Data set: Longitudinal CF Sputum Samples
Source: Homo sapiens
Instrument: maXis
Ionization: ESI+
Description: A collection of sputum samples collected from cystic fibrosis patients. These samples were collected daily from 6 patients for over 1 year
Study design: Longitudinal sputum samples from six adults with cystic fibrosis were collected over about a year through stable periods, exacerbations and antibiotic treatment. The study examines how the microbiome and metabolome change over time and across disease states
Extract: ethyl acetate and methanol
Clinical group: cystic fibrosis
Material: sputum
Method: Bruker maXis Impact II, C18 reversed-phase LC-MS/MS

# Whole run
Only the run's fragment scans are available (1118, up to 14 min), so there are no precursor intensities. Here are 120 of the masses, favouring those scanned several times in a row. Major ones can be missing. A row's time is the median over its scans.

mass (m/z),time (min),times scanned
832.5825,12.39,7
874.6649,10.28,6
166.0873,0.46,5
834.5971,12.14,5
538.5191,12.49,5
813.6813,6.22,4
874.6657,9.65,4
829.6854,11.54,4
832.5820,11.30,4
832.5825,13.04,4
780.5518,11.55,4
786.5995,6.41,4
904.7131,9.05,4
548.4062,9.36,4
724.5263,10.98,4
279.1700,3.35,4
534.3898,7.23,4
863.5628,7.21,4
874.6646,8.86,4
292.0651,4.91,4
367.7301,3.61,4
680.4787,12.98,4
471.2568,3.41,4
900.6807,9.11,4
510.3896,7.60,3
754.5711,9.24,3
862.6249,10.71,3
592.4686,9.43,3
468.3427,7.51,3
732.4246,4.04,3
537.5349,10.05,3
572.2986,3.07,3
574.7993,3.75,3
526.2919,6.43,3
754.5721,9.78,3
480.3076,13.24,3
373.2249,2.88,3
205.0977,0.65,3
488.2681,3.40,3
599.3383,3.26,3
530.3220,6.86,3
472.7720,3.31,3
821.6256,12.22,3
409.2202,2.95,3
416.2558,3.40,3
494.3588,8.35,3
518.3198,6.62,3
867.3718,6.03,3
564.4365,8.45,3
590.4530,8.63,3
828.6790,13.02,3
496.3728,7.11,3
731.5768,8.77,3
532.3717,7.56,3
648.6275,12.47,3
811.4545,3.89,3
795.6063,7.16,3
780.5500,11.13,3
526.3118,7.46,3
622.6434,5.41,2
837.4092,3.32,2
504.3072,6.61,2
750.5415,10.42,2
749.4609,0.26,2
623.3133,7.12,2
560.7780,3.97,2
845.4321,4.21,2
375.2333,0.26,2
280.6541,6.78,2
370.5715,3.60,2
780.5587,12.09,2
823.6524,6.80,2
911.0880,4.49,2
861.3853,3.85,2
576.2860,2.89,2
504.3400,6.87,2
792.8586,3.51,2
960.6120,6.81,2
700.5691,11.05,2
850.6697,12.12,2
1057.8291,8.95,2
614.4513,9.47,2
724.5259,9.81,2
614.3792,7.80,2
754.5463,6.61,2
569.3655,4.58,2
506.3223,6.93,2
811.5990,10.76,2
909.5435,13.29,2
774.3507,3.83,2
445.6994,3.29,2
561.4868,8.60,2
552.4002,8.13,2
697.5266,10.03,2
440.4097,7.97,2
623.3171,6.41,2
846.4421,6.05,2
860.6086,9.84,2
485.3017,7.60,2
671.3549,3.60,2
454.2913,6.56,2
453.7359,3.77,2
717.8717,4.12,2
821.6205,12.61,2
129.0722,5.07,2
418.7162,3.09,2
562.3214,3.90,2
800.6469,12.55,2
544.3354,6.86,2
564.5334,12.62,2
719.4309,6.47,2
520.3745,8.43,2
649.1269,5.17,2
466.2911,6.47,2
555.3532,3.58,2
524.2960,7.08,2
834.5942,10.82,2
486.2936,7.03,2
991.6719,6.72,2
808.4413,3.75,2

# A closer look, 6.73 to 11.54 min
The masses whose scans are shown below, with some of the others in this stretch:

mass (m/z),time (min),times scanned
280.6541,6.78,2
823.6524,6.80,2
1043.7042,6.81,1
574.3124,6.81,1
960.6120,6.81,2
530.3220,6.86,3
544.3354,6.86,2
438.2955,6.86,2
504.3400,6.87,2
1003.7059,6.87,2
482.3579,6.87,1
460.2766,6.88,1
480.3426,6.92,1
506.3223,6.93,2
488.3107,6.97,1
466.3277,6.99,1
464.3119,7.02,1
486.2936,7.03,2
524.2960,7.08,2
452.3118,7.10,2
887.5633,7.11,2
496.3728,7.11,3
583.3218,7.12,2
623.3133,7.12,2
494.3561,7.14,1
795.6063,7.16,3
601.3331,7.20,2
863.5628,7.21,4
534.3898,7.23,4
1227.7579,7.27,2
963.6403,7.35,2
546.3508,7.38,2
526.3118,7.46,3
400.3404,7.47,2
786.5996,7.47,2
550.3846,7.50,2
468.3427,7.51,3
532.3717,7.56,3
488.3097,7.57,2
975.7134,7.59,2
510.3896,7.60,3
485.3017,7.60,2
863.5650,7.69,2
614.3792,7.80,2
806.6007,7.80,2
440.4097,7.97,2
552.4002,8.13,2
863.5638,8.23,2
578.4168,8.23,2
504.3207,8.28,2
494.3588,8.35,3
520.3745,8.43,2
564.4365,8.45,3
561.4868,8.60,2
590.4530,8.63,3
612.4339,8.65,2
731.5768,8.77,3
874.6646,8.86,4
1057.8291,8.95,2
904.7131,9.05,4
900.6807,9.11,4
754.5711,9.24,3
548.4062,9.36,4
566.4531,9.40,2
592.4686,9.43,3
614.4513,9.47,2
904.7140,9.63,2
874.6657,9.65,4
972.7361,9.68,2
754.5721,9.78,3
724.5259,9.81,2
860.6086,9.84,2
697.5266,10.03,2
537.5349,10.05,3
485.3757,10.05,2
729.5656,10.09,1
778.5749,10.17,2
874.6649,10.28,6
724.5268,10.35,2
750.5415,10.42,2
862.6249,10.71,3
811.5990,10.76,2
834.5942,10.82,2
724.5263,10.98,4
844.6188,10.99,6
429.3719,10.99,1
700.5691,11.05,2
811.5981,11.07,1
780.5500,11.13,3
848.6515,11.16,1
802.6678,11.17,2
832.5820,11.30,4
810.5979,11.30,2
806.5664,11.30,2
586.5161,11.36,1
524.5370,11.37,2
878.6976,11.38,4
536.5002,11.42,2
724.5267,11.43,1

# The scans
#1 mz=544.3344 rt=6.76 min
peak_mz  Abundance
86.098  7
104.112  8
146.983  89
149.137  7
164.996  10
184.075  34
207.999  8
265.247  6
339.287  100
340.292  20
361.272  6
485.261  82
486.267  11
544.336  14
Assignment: C26H52NNaO7P+; most likely C26H52NO7P as [M+Na]+. No structure assigned. Class: Glycerophospholipids.
Assigned peaks:
- 485.261: C23H43NaO7P+ (C3H9N lost)
- 544.336: C26H52NNaO7P+ precursor

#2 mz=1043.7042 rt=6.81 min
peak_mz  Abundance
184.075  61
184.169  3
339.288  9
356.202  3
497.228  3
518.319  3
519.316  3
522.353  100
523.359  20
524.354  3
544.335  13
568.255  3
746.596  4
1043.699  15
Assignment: Appears at about the same time as scan 1, and together they fit one molecule, C26H52NO7P, as [M+Na]+ there and [2M+H]+ here. So this ion is probably C52H105N2O14P2+.

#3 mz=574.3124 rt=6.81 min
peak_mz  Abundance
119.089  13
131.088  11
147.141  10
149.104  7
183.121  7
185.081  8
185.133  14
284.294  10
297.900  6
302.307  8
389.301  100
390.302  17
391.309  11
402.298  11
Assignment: Probably LPS 22:4, C28H48NO9P, as [M+H]+.
Assigned peaks:
- 185.081: C9H13O4+
- 185.133: C14H17+
- 284.294: C18H38NO+
- 302.307: C18H40NO2+
- 389.301: C25H41O3+ (C3H8NO6P lost)
- 402.298: C25H40NO3+ (C3H9O6P lost)

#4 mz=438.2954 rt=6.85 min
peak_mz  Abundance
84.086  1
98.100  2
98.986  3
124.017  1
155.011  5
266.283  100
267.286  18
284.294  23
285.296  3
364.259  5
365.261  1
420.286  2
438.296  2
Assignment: [M+H]+ of LPE O-16:1, C21H44NO6P; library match, given at the level the spectrum supports. The chain is known only by its carbons and double bonds. (ether lysophosphatidylethanolamine).
Assigned peaks:
- 124.017: C2H7NO3P+
- 155.011: C3H8O5P+
- 266.283: C18H36N+ (C3H9O6P lost)
- 284.294: C18H38NO+ (C3H7O5P lost)
- 364.259: C18H39NO4P+ (C3H6O2 lost)
- 420.286: C21H43NO5P+ (H2O lost)
- 438.296: C21H45NO6P+ precursor

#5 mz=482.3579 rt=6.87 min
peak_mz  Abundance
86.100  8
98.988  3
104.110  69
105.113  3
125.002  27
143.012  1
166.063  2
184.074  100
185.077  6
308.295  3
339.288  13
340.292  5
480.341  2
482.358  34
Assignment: [M+H]+ of LPC O-16:0, C24H52NO6P; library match, given at the level the spectrum supports. The spectrum gives chain length, not branching or attachment site. Compound class: ether lysophosphatidylcholine.
Assigned peaks:
- 166.063: C5H13NO3P+
- 482.358: C24H53NO6P+ precursor

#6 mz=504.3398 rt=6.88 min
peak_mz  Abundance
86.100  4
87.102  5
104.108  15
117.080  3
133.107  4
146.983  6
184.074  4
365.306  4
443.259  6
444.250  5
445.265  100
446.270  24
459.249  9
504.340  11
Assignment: Comes out with scan 5, and the two masses fit one molecule, C24H52NO6P, as [M+H]+ there and [M+Na]+ here. A weak lead: LPC O-16:0, C24H52NO6P, [M+Na]+.
Assigned peaks:
- 146.983: C4H4O4P+
- 365.306: C23H41O3+
- 445.265: C21H43NaO6P+ (C3H9N lost)
- 504.340: C24H52NNaO6P+ precursor

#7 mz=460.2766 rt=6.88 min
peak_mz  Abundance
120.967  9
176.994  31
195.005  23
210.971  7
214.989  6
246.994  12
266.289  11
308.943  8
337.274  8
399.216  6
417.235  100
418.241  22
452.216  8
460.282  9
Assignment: Appears at about the same time as scan 4, and the two masses fit one molecule, C21H44NO6P, as [M+H]+ there and [M+Na]+ here. A weak lead: LPE O-16:1, C21H44NO6P, [M+Na]+.

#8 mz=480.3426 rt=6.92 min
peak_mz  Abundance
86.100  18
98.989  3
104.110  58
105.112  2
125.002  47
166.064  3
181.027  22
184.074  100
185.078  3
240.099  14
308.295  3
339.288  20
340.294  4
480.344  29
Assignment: The ion is C24H51NO6P+.

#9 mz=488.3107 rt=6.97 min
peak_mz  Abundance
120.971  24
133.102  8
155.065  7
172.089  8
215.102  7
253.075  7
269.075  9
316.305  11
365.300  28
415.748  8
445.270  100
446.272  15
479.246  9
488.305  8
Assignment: C23H48NNaO6P+; most likely C23H48NO6P as [M+Na]+. No structure assigned.
Assigned peaks:
- 133.102: C10H13+
- 365.300: C21H42NaO3+ (C2H6NO3P lost)
- 445.270: C21H43NaO6P+ (C2H5N lost)
- 488.305: C23H48NNaO6P+ precursor

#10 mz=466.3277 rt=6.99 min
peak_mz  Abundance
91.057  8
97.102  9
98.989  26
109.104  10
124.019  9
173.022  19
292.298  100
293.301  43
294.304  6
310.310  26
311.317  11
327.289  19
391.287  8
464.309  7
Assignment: Elutes with scan 9, and the two masses fit one molecule, C23H48NO6P, as [M+Na]+ there and [M+H]+ here. A weak lead: LPE O-18:1, C23H48NO6P, [M+H]+.
Assigned peaks:
- 97.102: C7H13+
- 173.022: C3H10O6P+
- 292.298: C20H38N+
- 310.310: C20H40NO+ (C3H9O5P lost)
- 327.289: C20H39O3+ (C3H10NO3P lost)

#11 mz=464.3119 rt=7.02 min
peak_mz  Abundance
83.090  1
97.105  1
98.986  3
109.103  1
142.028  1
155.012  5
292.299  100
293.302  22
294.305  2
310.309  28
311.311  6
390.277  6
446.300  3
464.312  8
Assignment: LPE O-18:2, C23H46NO6P, [M+H]+ (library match). The chain is known only by its carbons and double bonds. Belongs to ether lysophosphatidylethanolamine.
Assigned peaks:
- 292.299: C20H38N+ (C3H9O6P lost)
- 310.309: C20H40NO+ (C3H7O5P lost)
- 390.277: C20H41NO4P+ (C3H6O2 lost)
- 446.300: C23H45NO5P+ (H2O lost)
- 464.312: C23H47NO6P+ precursor

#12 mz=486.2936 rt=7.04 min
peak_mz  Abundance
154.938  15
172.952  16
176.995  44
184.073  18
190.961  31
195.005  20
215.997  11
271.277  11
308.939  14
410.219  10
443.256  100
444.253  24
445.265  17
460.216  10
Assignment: Elutes with scan 11, and together they fit one molecule, C23H46NO6P, as [M+H]+ there and [M+Na]+ here. The ion is then C23H46NNaO6P+.

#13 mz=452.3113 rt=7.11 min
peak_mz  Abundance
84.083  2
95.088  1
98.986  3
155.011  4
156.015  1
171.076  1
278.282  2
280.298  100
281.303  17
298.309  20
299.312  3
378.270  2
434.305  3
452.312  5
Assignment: A weak lead: LPE O-17:1, C22H46NO6P, [M+H]+.
Assigned peaks:
- 155.011: C3H8O5P+
- 280.298: C19H38N+ (C3H9O6P lost)
- 298.309: C19H40NO+ (C3H7O5P lost)
- 452.312: C22H47NO6P+ precursor

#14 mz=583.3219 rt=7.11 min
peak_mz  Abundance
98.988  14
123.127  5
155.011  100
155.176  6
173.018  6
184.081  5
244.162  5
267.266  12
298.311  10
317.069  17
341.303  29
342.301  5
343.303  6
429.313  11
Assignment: Tentative composition C27H52O11P+. This scan alone may not settle the call.
Assigned peaks:
- 267.266: C18H35O+
- 341.303: C21H41O3+
- 429.313: C24H46O4P+ (C3H6O7 lost)

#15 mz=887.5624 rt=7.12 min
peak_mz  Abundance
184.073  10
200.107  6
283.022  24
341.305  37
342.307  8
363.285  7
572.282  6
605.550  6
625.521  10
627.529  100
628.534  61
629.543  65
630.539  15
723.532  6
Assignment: A weak lead: PI 38:4, C47H83O13P, [M+H]+.
Assigned peaks:
- 341.305: C21H41O3+
- 605.550: C39H73O4+
- 625.521: C41H69O4+
- 723.532: C42H76O7P+ (C5H8O6 lost)

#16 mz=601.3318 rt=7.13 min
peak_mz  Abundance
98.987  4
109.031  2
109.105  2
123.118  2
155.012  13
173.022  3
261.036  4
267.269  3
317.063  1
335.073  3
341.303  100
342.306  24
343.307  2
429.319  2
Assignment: A weak lead: LPI 18:0, C27H53O12P, [M+H]+.
Assigned peaks:
- 261.036: C6H14O9P+
- 341.303: C21H41O3+

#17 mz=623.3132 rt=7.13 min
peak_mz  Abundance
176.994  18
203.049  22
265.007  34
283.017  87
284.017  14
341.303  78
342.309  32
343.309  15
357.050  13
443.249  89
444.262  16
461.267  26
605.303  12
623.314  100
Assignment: Comes out with scan 16, and together they fit one molecule, C27H53O12P, as [M+H]+ there and [M+Na]+ here. That would make the ion C27H53NaO12P+.
Assigned peaks:
- 265.007: C6H11NaO8P+
- 341.303: C21H41O3+
- 461.267: C23H42O7P+
- 605.303: C27H51NaO11P+ (H2O lost)
- 623.314: C27H53NaO12P+ precursor

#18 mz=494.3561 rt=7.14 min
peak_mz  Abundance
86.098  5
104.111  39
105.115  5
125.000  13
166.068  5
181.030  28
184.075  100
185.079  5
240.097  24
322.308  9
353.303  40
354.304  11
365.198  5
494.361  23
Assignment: Tentative composition C25H53NO6P+.

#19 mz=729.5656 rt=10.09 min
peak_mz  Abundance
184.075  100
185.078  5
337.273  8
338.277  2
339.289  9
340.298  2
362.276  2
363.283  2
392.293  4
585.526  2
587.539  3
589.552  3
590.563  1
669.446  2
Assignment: Tentative composition C41H79NO7P+. The selected precursor is its M+1 isotope peak.

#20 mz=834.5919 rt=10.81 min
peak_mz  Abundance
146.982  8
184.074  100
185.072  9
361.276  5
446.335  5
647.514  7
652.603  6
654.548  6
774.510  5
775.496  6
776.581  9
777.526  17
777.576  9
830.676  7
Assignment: Probably PC 40:6, C48H84NO8P, as [M+H]+. This scan alone may not settle the call.
Assigned peaks:
- 446.335: C24H49NO4P+
- 647.514: C40H72O4P+ (C8H13NO4 lost)
- 652.603: C44H78NO2+ (C4H7O6P lost)
- 654.548: C42H72NO4+ (C6H13O4P lost)
- 777.576: C46H82O7P+ (C2H3NO lost)

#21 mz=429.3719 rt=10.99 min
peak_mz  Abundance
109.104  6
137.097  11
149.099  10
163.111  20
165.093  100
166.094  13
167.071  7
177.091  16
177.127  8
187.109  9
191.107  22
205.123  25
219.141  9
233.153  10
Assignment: Tentative composition C29H49O2+. This scan alone may not settle the call. Some main peaks are unassigned, so the spectrum may be mixed.

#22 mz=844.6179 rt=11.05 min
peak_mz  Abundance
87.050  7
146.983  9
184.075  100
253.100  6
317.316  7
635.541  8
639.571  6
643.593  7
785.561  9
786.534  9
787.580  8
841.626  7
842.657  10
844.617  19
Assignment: Tentative composition C50H87NO7P+. This scan alone may not settle the call.
Assigned peaks:
- 146.983: C4H4O4P+
- 639.571: C43H75O3+
- 844.617: C50H87NO7P+ precursor

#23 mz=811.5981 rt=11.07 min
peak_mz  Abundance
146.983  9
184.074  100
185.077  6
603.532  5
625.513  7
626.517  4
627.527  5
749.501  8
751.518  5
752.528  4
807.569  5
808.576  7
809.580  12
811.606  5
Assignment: A weak lead: PC 38:4, C46H84NO8P, [M+H]+. The selected precursor is its M+1 isotope peak.

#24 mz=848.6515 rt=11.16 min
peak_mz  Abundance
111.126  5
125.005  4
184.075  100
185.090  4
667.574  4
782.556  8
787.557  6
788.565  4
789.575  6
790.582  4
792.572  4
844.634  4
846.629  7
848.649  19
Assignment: Probably PC O-42:6, C50H90NO7P, as [M+H]+. This scan alone may not settle the call.
Assigned peaks:
- 789.575: C47H82O7P+ (C3H9N lost)
- 848.649: C50H91NO7P+ precursor

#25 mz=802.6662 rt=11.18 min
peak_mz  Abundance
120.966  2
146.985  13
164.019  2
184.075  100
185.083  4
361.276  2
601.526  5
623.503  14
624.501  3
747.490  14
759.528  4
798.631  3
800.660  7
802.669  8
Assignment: Tentative composition C46H93NO7P+. Class: Glycerophospholipids. This scan alone may not settle the call.
Assigned peaks:
- 146.985: C4H4O4P+
- 623.503: C34H72O7P+ (C12H21N lost)
- 802.669: C46H93NO7P+ precursor

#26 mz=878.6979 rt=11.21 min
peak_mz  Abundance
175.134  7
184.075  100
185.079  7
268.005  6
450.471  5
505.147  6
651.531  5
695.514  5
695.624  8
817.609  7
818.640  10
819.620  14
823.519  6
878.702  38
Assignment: C52H97NO7P+; most likely C52H96NO7P as [M+H]+. No structure assigned. Class: Glycerophospholipids.
Assigned peaks:
- 651.531: C36H76O7P+
- 818.640: C49H89NO6P+ (C3H8O lost)
- 819.620: C49H88O7P+ (C3H9N lost)
- 878.702: C52H97NO7P+ precursor

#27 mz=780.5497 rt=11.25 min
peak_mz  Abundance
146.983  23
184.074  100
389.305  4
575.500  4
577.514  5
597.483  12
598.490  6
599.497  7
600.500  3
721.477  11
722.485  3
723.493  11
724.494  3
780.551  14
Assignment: Tentative composition C42H80NNaO8P+. Class: Glycerophospholipids.
Assigned peaks:
- 146.983: C4H4O4P+
- 721.477: C39H71NaO8P+ (C3H9N lost)
- 723.493: C39H73NaO8P+ (C3H7N lost)
- 780.551: C42H80NNaO8P+ precursor

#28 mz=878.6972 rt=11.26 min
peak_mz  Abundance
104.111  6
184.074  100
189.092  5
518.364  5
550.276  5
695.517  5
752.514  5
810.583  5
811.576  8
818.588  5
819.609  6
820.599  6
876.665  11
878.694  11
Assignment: Lipid: PC O-44:5 (C52H96NO7P, [M+H]+). Only the total of carbons and double bonds is known.
Assigned peaks:
- 189.092: C12H13O2+
- 518.364: C27H53NO6P+
- 878.694: C52H97NO7P+ precursor

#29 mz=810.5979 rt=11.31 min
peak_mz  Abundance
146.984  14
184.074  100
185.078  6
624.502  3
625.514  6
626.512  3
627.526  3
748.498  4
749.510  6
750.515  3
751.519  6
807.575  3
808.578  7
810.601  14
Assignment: C46H85NO8P+; most likely C46H84NO8P as [M+H]+. No structure assigned. Class: Glycerophospholipids.
Assigned peaks:
- 146.984: C4H4O4P+
- 810.601: C46H85NO8P+ precursor

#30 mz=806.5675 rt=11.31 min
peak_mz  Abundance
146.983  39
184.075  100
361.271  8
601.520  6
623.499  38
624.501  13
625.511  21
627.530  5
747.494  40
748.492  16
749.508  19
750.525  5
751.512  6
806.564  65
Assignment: C46H81NO8P+; most likely C46H80NO8P as [M+H]+. No structure assigned. Class: Glycerophospholipids.
Assigned peaks:
- 146.983: C4H4O4P+
- 361.271: C23H37O3+
- 601.520: C39H69O4+
- 747.494: C43H72O8P+ (C3H9N lost)
- 748.492: C42H71NO8P+ (C4H10 lost)
- 749.508: C43H74O8P+ (C3H7N lost)
- 806.564: C46H81NO8P+ precursor

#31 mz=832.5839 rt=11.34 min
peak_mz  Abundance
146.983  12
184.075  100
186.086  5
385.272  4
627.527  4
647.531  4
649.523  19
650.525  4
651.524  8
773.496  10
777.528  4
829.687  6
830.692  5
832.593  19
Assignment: Comes out with scan 29, and together they fit one molecule, C46H84NO8P, as [M+H]+ there and [M+Na]+ here. Going by this scan only: Probably PC 40:7, C48H82NO8P, as [M+H]+.
Assigned peaks:
- 146.983: C4H4O4P+
- 832.593: C48H83NO8P+ precursor

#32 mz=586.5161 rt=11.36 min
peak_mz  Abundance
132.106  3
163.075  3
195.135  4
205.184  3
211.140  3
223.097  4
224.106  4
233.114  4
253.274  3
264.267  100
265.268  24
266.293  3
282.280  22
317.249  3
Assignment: Probably Cer 38:5;O2, C38H67NO3, as [M+H]+. This scan alone may not settle the call.
Assigned peaks:
- 264.267: C18H34N+
- 282.280: C18H36NO+

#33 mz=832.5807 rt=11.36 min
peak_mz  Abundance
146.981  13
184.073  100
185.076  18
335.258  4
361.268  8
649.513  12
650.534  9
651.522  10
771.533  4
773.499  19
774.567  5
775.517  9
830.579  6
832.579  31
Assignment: Elutes with scan 29, and the two masses fit one molecule, C46H84NO8P, as [M+H]+ there and [M+Na]+ here. That would make the ion C46H84NNaO8P+.
Assigned peaks:
- 146.981: C2H5NaO4P+
- 361.268: C21H38NaO3+
- 771.533: C44H77NaO7P+ (C2H7NO lost)
- 832.579: C46H84NNaO8P+ precursor

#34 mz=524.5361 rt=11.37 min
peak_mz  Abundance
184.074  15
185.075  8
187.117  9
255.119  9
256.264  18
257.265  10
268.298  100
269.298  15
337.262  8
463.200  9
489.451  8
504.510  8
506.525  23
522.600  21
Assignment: The ion is C34H70NO2+. This scan alone may not settle the call.
Assigned peaks:
- 256.264: C16H34NO+
- 268.298: C18H38N+
- 506.525: C34H68NO+ (H2O lost)

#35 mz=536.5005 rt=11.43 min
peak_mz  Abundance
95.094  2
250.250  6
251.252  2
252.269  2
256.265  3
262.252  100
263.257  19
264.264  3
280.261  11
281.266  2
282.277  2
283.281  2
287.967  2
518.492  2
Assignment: A weak lead: Cer 34:2;O2, C34H65NO3, [M+H]+.
Assigned peaks:
- 262.252: C18H32N+
- 280.261: C18H34NO+

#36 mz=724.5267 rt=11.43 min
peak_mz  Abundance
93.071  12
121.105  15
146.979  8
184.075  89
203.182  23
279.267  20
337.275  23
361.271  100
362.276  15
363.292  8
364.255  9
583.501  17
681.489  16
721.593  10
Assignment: The ion is C41H75NO7P+. Class: Glycerophospholipids.
Assigned peaks:
- 93.071: C7H9+
- 279.267: C19H35O+
- 361.271: C23H37O3+
- 681.489: C39H70O7P+ (C2H5N lost)

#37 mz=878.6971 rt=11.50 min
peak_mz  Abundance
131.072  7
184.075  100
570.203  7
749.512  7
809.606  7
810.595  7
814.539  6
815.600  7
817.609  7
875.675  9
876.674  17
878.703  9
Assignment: [M+H]+ of PC O-44:5, C52H96NO7P (rule-based lipid annotation). Only the total of carbons and double bonds is known.

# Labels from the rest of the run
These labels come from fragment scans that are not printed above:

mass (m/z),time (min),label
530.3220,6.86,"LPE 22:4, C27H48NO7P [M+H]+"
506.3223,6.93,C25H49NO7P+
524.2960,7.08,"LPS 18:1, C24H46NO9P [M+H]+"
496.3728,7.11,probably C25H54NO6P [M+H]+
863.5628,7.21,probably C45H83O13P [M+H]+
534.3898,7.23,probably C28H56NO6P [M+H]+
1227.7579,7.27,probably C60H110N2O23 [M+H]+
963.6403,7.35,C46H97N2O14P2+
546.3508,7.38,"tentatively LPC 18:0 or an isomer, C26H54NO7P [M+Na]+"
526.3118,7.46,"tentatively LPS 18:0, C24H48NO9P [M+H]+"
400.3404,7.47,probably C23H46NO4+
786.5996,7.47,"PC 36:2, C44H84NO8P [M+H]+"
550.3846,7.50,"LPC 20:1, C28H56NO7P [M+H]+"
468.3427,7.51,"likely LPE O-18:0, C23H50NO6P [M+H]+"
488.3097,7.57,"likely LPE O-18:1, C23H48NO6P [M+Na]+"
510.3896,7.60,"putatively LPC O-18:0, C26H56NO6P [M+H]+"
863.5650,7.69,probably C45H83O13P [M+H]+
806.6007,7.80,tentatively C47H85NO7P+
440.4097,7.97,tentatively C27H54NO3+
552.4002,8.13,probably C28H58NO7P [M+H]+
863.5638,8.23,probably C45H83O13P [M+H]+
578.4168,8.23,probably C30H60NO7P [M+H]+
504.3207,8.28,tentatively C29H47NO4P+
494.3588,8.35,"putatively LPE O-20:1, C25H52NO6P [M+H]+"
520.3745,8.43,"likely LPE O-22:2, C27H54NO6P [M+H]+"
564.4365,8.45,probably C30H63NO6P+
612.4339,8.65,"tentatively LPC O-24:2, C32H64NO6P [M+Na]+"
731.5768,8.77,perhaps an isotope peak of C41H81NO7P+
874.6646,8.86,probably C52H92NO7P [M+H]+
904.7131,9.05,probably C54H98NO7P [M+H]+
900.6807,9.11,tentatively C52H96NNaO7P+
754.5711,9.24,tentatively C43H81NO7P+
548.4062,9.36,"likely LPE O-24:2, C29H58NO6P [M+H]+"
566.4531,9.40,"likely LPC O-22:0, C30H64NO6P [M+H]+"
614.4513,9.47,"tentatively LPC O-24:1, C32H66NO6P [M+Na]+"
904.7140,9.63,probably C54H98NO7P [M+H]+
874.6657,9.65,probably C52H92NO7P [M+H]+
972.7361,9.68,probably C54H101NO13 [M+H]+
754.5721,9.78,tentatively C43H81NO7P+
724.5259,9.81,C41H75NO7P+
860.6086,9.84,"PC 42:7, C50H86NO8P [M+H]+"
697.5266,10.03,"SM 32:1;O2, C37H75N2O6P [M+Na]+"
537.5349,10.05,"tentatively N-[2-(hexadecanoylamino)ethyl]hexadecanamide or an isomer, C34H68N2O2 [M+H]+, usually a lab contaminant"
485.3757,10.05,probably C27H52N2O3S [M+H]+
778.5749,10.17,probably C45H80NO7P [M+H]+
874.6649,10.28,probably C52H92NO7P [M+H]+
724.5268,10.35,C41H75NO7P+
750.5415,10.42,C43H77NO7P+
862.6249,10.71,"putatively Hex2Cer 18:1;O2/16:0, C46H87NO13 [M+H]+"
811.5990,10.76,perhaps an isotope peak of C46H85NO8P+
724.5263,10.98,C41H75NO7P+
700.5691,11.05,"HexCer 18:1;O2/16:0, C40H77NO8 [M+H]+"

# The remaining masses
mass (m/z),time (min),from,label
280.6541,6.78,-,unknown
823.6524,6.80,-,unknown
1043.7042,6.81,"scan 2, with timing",probably [2M+H]+ of the molecule that gives 544.3354 (C26H52NO7P)
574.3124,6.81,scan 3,"likely LPS 22:4, C28H48NO9P [M+H]+"
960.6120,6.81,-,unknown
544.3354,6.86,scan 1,probably C26H52NO7P [M+Na]+
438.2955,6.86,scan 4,"putatively LPE O-16:1, C21H44NO6P [M+H]+"
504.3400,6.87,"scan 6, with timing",probably [M+Na]+ of the molecule that gives 482.3579 (putatively LPC O-16:0)
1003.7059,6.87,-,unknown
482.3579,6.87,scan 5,"putatively LPC O-16:0, C24H52NO6P [M+H]+"
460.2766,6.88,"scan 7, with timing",probably [M+Na]+ of the molecule that gives 438.2955 (putatively LPE O-16:1)
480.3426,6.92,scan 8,probably C24H51NO6P+
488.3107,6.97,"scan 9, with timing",probably [M+Na]+ of the molecule that gives 466.3277 (tentatively LPE O-18:1)
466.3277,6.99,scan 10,"tentatively LPE O-18:1, C23H48NO6P [M+H]+"
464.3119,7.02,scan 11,"putatively LPE O-18:2, C23H46NO6P [M+H]+"
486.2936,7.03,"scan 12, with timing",probably [M+Na]+ of the molecule that gives 464.3119 (putatively LPE O-18:2)
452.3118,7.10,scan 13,"tentatively LPE O-17:1, C22H46NO6P [M+H]+"
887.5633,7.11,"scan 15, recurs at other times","tentatively PI 38:4, C47H83O13P [M+H]+ (perhaps background, or a peak's tail)"
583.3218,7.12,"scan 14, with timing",probably [M+H-H2O]+ of the molecule that gives 601.3331 (tentatively LPI 18:0)
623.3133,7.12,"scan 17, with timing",probably [M+Na]+ of the molecule that gives 601.3331 (tentatively LPI 18:0)
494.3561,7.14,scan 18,tentatively C25H53NO6P+
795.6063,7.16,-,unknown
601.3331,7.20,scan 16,"tentatively LPI 18:0, C27H53O12P [M+H]+"
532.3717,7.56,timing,probably [M+Na]+ of the molecule that gives 510.3896 (putatively LPC O-18:0)
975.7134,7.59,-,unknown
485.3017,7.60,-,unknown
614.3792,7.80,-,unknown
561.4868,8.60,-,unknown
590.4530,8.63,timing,probably [M+H]+ of the molecule that gives 612.4339 (tentatively LPC O-24:2)
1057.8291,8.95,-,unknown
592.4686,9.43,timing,probably [M+H]+ of the molecule that gives 614.4513 (tentatively LPC O-24:1)
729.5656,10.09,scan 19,perhaps an isotope peak of C41H79NO7P+
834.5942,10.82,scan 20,"likely PC 40:6, C48H84NO8P [M+H]+"
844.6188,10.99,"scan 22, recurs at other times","tentatively C50H87NO7P+ (perhaps background, or a peak's tail)"
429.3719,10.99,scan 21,tentatively C29H49O2+ (the spectrum may be mixed)
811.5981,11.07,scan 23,perhaps an isotope peak of C46H85NO8P+
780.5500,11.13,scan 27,tentatively C42H80NNaO8P+
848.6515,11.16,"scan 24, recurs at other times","likely PC O-42:6, C50H90NO7P [M+H]+ (perhaps background, or a peak's tail)"
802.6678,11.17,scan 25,tentatively C46H93NO7P+
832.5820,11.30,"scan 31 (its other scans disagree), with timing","likely PC 40:7, C48H82NO8P [M+H]+, though it may just be [M+Na]+ of the molecule that gives 810.5979 (C46H84NO8P)"
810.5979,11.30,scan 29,probably C46H84NO8P [M+H]+
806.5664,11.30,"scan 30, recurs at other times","probably C46H80NO8P [M+H]+ (perhaps background, or a peak's tail)"
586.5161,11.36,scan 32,"likely Cer 38:5;O2, C38H67NO3 [M+H]+"
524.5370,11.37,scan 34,probably C34H70NO2+
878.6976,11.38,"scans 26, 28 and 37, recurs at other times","PC O-44:5, C52H96NO7P [M+H]+ (perhaps background, or a peak's tail)"
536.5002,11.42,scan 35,"tentatively Cer 34:2;O2, C34H65NO3 [M+H]+"
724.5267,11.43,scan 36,C41H75NO7P+

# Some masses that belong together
- At 6.86 min, 2 masses probably come from one molecule, C26H52NO7P: 544.3354 [M+Na]+ and 1043.7042 [2M+H]+.
- At 6.86 min, 2 masses probably come from one molecule, putatively LPE O-16:1 (C21H44NO6P): 438.2955 [M+H]+ and 460.2766 [M+Na]+.
- At 6.87 min, 2 masses probably come from one molecule, putatively LPC O-16:0 (C24H52NO6P): 482.3579 [M+H]+ and 504.3400 [M+Na]+.
- At 6.99 min, 2 masses probably come from one molecule, tentatively LPE O-18:1 (C23H48NO6P): 466.3277 [M+H]+ and 488.3107 [M+Na]+.
- At 7.02 min, 2 masses probably come from one molecule, putatively LPE O-18:2 (C23H46NO6P): 464.3119 [M+H]+ and 486.2936 [M+Na]+.
- At 7.20 min, 3 masses probably come from one molecule, tentatively LPI 18:0 (C27H53O12P): 601.3331 [M+H]+, 623.3133 [M+Na]+ and 583.3218 [M+H-H2O]+.
- At 7.60 min, 2 masses probably come from one molecule, putatively LPC O-18:0 (C26H56NO6P): 510.3896 [M+H]+ and 532.3717 [M+Na]+.
- At 8.65 min, 2 masses probably come from one molecule, tentatively LPC O-24:2 (C32H64NO6P): 612.4339 [M+Na]+ and 590.4530 [M+H]+.
- At 9.47 min, 2 masses probably come from one molecule, tentatively LPC O-24:1 (C32H66NO6P): 614.4513 [M+Na]+ and 592.4686 [M+H]+.